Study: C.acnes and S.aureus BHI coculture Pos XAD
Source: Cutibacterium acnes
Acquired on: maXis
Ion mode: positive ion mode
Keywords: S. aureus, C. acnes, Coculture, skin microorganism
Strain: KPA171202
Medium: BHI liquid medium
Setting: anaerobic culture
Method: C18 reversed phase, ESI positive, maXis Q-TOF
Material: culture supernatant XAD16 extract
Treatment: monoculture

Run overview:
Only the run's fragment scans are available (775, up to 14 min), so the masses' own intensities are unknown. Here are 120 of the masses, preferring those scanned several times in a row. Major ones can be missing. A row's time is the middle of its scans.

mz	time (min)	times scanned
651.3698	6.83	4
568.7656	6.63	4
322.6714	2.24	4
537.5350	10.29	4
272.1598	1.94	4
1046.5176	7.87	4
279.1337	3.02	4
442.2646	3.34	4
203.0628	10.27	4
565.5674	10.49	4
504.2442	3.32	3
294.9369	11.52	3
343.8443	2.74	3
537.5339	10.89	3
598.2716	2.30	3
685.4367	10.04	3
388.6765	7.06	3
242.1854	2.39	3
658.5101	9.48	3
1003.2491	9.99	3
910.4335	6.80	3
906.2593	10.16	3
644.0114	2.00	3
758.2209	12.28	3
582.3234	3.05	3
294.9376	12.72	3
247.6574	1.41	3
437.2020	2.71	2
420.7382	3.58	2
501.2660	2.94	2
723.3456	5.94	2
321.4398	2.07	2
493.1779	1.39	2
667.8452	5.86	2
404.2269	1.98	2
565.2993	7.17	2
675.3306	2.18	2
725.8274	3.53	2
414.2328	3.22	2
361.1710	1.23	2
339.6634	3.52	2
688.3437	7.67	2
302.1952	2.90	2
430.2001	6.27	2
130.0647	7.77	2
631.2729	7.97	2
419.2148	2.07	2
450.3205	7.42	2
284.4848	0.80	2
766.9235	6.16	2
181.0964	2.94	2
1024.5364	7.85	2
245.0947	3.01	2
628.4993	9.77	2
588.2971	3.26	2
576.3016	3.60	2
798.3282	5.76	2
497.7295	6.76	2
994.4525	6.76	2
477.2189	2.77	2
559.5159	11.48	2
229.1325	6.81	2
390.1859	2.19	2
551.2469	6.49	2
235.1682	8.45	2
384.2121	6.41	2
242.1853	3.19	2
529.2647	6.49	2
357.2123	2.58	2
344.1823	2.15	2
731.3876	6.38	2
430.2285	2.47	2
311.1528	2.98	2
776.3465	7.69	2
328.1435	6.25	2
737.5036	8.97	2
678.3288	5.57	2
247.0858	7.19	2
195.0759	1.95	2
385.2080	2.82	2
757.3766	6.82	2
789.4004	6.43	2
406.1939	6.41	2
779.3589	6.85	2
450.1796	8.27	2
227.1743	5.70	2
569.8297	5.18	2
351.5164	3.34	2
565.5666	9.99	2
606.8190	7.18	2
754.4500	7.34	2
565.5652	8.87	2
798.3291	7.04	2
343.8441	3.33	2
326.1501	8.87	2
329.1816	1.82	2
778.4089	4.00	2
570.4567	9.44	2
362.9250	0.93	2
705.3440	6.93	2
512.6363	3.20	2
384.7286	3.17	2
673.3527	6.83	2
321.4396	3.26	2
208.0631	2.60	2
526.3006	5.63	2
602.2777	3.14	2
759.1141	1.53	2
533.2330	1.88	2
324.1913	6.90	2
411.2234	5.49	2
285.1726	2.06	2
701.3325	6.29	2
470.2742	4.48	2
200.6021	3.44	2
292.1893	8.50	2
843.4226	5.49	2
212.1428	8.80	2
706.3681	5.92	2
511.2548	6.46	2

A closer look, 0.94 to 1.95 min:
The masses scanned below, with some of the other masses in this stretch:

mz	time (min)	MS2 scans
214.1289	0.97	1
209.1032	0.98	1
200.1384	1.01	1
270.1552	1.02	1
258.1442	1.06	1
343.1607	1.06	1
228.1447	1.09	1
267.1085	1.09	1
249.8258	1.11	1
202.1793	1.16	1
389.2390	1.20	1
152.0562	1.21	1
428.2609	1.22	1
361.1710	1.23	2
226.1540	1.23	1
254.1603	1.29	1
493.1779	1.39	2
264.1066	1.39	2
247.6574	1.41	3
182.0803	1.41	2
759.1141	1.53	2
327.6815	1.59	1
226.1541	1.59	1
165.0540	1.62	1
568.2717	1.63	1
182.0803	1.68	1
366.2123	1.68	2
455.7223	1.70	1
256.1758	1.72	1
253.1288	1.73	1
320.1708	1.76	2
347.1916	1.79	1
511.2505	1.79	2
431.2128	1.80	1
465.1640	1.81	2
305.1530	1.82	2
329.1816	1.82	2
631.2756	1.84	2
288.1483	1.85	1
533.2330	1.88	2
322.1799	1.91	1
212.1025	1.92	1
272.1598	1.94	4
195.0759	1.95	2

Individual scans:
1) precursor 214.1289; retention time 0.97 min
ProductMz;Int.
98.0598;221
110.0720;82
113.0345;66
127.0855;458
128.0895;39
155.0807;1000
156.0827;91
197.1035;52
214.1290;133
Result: Composition C8H16N5O2+; not identified further. Likely class: Carboxylic acids and derivatives.

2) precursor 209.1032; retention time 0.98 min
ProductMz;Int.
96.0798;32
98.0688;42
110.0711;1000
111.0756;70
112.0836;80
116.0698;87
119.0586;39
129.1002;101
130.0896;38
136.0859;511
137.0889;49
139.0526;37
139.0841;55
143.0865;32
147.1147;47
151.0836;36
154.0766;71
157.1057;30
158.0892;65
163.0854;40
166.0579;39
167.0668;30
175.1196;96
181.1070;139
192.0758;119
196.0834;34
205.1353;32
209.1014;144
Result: Losses from the precursor: NH3 to 192.0758. Peaks explained: 192.0758 C9H10N3O2+, 181.1070 C8H13N4O+, 136.0859 C7H10N3+, 116.0698 C5H10NO2+, 110.0711 C5H8N3+. Tentative composition C9H13N4O2+.

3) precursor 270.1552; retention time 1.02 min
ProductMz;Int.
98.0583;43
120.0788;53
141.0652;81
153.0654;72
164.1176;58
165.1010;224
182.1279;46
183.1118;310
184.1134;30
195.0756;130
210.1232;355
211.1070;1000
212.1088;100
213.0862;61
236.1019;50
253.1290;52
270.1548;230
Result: Likely formula C11H19N5O3 ([M+H]+, ion C11H20N5O3+). Likely class: Carboxylic acids and derivatives.
Candidates for C11H19N5O3 [M+H]+, with the chance of each: N=C(N)NCCCC1NC(=O)C2CC(O)CN2C1=O (in silico) 0.20; something else 0.80

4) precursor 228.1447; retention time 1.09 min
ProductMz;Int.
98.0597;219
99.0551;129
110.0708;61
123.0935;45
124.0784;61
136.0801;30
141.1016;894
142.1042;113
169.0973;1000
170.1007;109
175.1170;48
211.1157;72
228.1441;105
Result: Likely formula C9H17N5O2 ([M+H]+, ion C9H18N5O2+). Likely class: Carboxylic acids and derivatives.
Candidates for C9H17N5O2 [M+H]+, with the chance of each: CC1NC(=O)C(CCCNC(=N)N)NC1=O (in silico) 0.15; something else 0.85

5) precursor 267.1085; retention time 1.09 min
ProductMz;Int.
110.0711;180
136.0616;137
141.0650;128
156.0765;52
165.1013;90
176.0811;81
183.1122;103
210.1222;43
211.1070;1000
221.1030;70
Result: Assigned product ions: 211.1070 C10H15N2O3+, 183.1122 C9H15N2O2+, 176.0811 C9H10N3O+, 165.1013 C9H13N2O+, 141.0650 C6H9N2O2+, 110.0711 C5H8N3+. Likely formula C11H14N4O4 ([M+H]+, ion C11H15N4O4+). Likely class: Carboxylic acids and derivatives.
Candidates for C11H14N4O4 [M+H]+, with the chance of each: O=C1CCC(C(=O)NC(Cc2cnc[nH]2)C(=O)O)N1 0.22; something else 0.78

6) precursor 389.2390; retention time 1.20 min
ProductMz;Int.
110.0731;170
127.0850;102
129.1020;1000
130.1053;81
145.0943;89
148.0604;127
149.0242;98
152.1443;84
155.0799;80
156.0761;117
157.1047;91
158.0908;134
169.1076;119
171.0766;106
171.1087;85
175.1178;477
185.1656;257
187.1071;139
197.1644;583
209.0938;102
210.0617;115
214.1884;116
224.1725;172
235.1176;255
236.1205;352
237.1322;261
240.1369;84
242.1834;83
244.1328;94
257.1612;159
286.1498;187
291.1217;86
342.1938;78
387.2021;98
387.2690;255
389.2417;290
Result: Assigned ions: 237.1322 C10H21O6+, 197.1644 C11H21N2O+, 175.1178 C6H15N4O2+, 129.1020 C6H13N2O+. Likely formula C17H32N4O6 ([M+H]+, ion C17H33N4O6+). Likely class: Polypeptides.

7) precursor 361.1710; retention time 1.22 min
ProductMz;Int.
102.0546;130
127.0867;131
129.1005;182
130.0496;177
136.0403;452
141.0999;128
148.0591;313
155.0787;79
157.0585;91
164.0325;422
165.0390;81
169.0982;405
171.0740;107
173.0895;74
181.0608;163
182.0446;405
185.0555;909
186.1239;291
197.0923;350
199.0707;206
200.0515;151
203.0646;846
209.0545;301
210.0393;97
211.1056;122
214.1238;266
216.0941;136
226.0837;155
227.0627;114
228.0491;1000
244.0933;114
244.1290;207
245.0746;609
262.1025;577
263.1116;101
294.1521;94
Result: Assigned product ions: 262.1025 C9H16N3O6+, 228.0491 C9H10NO6+, 203.0646 C7H11N2O5+, 185.0555 C7H9N2O4+. Likely formula C14H24N4O7 ([M+H]+, ion C14H25N4O7+).
Candidates for C14H24N4O7 [M+H]+, with the chance of each: Val-Asn-Glu, CC(C)C(N)C(=O)NC(CC(N)=O)C(=O)NC(CCC(=O)O)C(=O)O 0.47; something else 0.53

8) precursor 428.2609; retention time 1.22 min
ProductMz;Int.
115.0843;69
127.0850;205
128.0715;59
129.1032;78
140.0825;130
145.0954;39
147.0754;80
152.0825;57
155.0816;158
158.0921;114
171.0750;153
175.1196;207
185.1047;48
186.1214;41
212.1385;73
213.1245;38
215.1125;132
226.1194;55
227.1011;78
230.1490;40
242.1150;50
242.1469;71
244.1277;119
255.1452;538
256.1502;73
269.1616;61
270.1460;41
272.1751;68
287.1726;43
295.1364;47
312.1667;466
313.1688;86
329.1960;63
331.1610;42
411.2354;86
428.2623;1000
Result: Likely formula C18H33N7O5 ([M+H]+, ion C18H34N7O5+). Likely class: Polypeptides.

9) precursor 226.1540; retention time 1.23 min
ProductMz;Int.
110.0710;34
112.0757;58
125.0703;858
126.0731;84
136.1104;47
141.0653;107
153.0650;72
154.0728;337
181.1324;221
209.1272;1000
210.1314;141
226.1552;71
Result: Fragments: 209.1272 C11H17N2O2+, 181.1324 C10H17N2O+, 125.0703 C6H9N2O+. Likely formula C11H19N3O2 ([M+H]+, ion C11H20N3O2+). Likely class: Carboxylic acids and derivatives.
Candidates for C11H19N3O2 [M+H]+, with the chance of each: NCCCCC1NC(=O)C2CCCN2C1=O 0.39; something else 0.61

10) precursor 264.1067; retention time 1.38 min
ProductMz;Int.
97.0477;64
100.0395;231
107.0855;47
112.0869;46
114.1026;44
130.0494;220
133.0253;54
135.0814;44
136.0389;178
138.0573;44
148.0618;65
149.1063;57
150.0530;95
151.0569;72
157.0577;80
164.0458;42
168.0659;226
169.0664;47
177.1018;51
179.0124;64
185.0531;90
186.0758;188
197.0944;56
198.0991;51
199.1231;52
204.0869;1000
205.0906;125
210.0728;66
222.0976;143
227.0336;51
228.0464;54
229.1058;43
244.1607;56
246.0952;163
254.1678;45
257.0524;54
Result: Likely formula C10H17NO7 ([M+H]+, ion C10H18NO7+).

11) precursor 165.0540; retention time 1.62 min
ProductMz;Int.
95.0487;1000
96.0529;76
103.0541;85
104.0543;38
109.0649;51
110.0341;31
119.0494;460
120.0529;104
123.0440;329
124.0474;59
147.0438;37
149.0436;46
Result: Composition C9H9O3+; not identified further.

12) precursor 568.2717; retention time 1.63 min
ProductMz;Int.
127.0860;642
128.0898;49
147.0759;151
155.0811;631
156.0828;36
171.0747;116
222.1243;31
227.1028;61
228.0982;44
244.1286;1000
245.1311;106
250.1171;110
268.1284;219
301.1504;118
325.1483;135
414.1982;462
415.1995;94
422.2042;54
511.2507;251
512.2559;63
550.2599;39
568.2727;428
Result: Likely formula C24H37N7O9 ([M+H]+, ion C24H38N7O9+). Likely class: Polypeptides.

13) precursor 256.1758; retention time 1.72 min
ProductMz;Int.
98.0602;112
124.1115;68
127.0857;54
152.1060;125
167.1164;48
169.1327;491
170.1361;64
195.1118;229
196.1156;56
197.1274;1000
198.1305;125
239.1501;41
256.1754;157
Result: Fragment formulas: 197.1274 C10H17N2O2+, 195.1118 C10H15N2O2+, 169.1327 C9H17N2O+. Likely formula C11H21N5O2 ([M+H]+, ion C11H22N5O2+). Likely class: Carboxylic acids and derivatives.
Candidates for C11H21N5O2 [M+H]+, with the chance of each: CC(C)C1NC(=O)C(CCCNC(=N)N)NC1=O (in silico) 0.17; something else 0.83

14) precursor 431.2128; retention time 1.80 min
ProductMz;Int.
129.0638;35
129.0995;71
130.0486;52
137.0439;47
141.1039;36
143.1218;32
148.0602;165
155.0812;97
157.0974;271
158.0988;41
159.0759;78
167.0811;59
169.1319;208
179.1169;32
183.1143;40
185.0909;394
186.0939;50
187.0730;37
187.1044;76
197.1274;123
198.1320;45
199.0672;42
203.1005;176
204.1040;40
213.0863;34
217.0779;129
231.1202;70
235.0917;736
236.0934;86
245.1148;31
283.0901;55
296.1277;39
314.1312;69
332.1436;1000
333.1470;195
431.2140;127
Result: Likely formula C18H30N4O8 ([M+H]+, ion C18H31N4O8+). Likely class: Polypeptides.
Candidates for C18H30N4O8 [M+H]+, with the chance of each: CC(C)C(N)C(=O)N1CCCC1C(=O)NC(CO)C(=O)NC(CCC(=O)O)C(=O)O (in silico) 0.19; something else 0.81

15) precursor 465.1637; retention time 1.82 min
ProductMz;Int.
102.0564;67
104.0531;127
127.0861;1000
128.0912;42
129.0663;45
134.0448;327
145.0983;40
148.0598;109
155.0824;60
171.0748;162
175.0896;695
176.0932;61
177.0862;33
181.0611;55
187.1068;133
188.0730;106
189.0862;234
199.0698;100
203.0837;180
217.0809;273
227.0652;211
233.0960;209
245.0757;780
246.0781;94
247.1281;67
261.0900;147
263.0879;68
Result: Assigned product ions: 245.0757 C9H13N2O6+, 175.0896 C7H15N2OS+, 127.0861 C6H11N2O+. Likely formula C17H28N4O9S ([M+H]+, ion C17H29N4O9S+). Likely class: Polypeptides.
Candidates for C17H28N4O9S [M+H]+, with the chance of each: CSCCC(NC(=O)C(C)N)C(=O)NC(CCC(=O)O)C(=O)NC(CC(=O)O)C(=O)O (in silico) 0.22; something else 0.78

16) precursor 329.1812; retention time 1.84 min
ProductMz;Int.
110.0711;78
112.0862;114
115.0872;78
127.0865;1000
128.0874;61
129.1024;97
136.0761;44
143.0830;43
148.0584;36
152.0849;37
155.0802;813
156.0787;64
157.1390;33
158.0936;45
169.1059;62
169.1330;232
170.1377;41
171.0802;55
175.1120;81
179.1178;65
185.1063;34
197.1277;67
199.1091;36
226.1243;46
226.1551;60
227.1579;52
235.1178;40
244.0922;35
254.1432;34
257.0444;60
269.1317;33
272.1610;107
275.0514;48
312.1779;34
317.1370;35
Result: Likely formula C14H24N4O5 ([M+H]+, ion C14H25N4O5+). Likely class: Polypeptides.
Candidates for C14H24N4O5 [M+H]+, with the chance of each: CC(C)C(NC(=O)C1CCCN1C(=O)CN)C(=O)NCC(=O)O (in silico) 0.17; something else 0.83

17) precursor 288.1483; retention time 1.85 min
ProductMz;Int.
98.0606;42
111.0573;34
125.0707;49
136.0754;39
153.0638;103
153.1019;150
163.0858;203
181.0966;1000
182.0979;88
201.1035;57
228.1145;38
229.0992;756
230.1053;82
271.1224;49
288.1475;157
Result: Fragments: 271.1224 C11H19N4O2S+, 229.0992 C10H17N2O2S+, 181.0966 C9H13N2O2+, 163.0858 C9H11N2O+, 153.1019 C8H13N2O+, 125.0707 C6H9N2O+. Likely formula C11H21N5O2S ([M+H]+, ion C11H22N5O2S+).
Candidates for C11H21N5O2S [M+H]+, with the chance of each: CSCCC1NC(=O)C(CCCNC(=N)N)NC1=O (in silico) 0.20; something else 0.80

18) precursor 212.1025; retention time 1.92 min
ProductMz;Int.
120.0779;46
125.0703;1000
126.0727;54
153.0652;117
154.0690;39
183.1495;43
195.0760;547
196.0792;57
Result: Likely formula C9H13N3O3 ([M+H]+, ion C9H14N3O3+). Likely class: Carboxylic acids and derivatives.
Candidates for C9H13N3O3 [M+H]+, with the chance of each: NC(=O)CC1NC(=O)C2CCCN2C1=O (in silico) 0.06; 2-amino-3-(4,6-dimethyl-2-oxopyrimidin-1-yl)propanoic acid, Cc1cc(C)n(CC(N)C(=O)O)c(=O)n1 0.04; something else 0.90

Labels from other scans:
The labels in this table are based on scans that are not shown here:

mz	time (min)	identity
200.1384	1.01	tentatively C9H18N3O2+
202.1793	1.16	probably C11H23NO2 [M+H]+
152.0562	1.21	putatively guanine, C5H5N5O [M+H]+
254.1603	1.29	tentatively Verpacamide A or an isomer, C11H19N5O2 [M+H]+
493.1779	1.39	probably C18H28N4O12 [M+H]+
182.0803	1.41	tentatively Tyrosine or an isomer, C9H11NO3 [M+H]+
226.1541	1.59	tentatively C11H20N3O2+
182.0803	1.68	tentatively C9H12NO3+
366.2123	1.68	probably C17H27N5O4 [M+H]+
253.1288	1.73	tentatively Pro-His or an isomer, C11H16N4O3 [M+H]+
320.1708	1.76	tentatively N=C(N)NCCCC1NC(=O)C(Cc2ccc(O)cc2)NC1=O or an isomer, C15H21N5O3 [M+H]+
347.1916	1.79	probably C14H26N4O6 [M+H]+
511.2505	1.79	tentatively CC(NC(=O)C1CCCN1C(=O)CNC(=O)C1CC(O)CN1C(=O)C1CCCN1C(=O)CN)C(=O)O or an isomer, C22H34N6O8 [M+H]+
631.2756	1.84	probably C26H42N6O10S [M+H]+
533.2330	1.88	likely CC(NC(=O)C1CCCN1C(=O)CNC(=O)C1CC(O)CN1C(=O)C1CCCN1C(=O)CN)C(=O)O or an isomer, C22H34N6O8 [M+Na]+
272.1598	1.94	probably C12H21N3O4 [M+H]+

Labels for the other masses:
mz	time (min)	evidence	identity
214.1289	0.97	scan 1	C8H16N5O2+
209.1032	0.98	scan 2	tentatively C9H13N4O2+
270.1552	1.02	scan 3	probably C11H19N5O3 [M+H]+
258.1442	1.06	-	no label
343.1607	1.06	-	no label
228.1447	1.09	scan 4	probably C9H17N5O2 [M+H]+
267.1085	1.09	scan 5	probably C11H14N4O4 [M+H]+
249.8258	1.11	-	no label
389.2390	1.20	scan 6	probably C17H32N4O6 [M+H]+
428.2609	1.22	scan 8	probably C18H33N7O5 [M+H]+
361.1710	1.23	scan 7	probably C14H24N4O7 [M+H]+
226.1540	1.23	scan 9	probably C11H19N3O2 [M+H]+
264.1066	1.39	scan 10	probably C10H17NO7 [M+H]+
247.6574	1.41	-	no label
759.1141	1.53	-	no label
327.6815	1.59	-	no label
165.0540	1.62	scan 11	C9H9O3+
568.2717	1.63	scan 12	probably C24H37N7O9 [M+H]+
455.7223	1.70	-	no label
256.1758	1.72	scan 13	probably C11H21N5O2 [M+H]+
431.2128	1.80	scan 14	probably C18H30N4O8 [M+H]+
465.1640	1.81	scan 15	probably C17H28N4O9S [M+H]+
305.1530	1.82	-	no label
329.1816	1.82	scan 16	probably C14H24N4O5 [M+H]+
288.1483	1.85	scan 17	probably C11H21N5O2S [M+H]+
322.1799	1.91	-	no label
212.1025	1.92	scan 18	probably C9H13N3O3 [M+H]+
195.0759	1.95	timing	probably [M+H-NH3]+ of the molecule that gives 212.1025 (C9H13N3O3)

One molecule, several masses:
- At 1.92 min, 2 masses probably come from one molecule, C9H13N3O3: 212.1025 [M+H]+ and 195.0759 [M+H-NH3]+.